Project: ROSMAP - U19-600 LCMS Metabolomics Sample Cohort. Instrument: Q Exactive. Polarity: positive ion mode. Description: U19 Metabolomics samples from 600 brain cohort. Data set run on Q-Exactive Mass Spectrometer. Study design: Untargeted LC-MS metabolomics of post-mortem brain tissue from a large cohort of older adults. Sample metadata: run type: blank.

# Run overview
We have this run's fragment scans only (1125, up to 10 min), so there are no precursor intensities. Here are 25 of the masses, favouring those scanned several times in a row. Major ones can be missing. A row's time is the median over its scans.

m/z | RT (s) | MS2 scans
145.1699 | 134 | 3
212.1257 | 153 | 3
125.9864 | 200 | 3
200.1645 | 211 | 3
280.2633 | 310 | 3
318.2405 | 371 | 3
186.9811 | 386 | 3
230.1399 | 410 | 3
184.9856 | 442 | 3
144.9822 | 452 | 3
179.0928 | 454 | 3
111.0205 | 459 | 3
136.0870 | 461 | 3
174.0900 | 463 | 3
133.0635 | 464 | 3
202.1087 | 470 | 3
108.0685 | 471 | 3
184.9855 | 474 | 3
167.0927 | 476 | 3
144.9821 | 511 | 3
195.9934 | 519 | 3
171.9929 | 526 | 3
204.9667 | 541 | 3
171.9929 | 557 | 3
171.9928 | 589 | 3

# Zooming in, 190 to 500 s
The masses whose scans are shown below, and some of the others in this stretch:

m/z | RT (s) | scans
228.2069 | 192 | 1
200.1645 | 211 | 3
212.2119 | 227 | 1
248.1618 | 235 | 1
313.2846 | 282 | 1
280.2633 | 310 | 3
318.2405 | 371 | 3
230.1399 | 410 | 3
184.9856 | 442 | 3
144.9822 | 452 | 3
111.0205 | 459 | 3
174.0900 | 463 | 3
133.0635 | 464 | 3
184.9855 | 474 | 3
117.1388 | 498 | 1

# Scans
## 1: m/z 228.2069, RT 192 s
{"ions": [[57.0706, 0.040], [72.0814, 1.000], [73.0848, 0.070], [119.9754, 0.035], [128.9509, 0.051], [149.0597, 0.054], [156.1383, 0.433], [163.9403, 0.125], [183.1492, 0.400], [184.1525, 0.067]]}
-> Ion formula C12H26N3O+; adduct and structure open. Estimated probability 0.92.
Assigned peaks:
183.1492 = C10H19N2O+
156.1383 = C9H18NO+
72.0814 = C4H10N+

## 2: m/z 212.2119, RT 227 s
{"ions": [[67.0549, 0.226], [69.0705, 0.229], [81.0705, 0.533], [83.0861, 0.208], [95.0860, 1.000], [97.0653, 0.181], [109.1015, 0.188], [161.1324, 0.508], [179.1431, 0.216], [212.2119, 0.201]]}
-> Ion formula C12H26N3+; adduct and structure open. Another ion of the same compound would help confirm this. Estimated probability 0.93.
Assigned peaks:
212.2119 = C12H26N3+ precursor
109.1015 = C8H13+
95.0860 = C7H11+
83.0861 = C6H11+
81.0705 = C6H9+
69.0705 = C5H9+
67.0549 = C5H7+

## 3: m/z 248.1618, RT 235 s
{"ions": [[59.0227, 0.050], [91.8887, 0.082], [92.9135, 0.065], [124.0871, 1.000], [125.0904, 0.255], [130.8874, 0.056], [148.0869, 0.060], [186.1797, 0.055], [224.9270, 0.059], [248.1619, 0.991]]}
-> Ion formula C13H23NNaO2+; adduct and structure open. Another ion of the same compound would help confirm this. Estimated probability 0.97.

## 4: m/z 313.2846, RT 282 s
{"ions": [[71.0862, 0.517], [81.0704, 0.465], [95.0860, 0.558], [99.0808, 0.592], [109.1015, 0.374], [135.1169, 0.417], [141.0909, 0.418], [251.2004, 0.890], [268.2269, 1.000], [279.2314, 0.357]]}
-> Tentative composition C18H37N2O2+. Another ion of the same compound would help confirm this. Estimated probability 0.81.
Assigned peaks:
268.2269 = C16H30NO2+
141.0909 = C8H13O2+
135.1169 = C10H15+
109.1015 = C8H13+
99.0808 = C6H11O+
95.0860 = C7H11+
81.0704 = C6H9+
71.0862 = C5H11+

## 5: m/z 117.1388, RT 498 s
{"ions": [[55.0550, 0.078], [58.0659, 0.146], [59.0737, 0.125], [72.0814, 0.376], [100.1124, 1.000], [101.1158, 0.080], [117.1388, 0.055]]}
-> Ion C6H17N2+, likely [M+H]+ of C6H16N2; structure open. Estimated probability 0.97.
Assigned peaks:
117.1388 = C6H17N2+ precursor
100.1124 = C6H14N+
72.0814 = C4H10N+
58.0659 = C3H8N+
55.0550 = C4H7+

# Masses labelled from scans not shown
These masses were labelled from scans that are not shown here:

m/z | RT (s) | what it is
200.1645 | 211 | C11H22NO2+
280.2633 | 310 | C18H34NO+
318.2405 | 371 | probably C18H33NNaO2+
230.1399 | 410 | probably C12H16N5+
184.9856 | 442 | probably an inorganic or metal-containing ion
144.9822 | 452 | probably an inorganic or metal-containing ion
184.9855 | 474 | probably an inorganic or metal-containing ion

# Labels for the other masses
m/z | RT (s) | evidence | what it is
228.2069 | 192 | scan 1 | C12H26N3O+
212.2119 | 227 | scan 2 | probably C12H26N3+
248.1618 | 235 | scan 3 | probably C13H23NNaO2+
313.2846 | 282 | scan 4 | tentatively C18H37N2O2+
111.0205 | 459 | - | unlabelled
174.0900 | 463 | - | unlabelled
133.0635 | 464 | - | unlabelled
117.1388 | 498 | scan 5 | probably C6H16N2 [M+H]+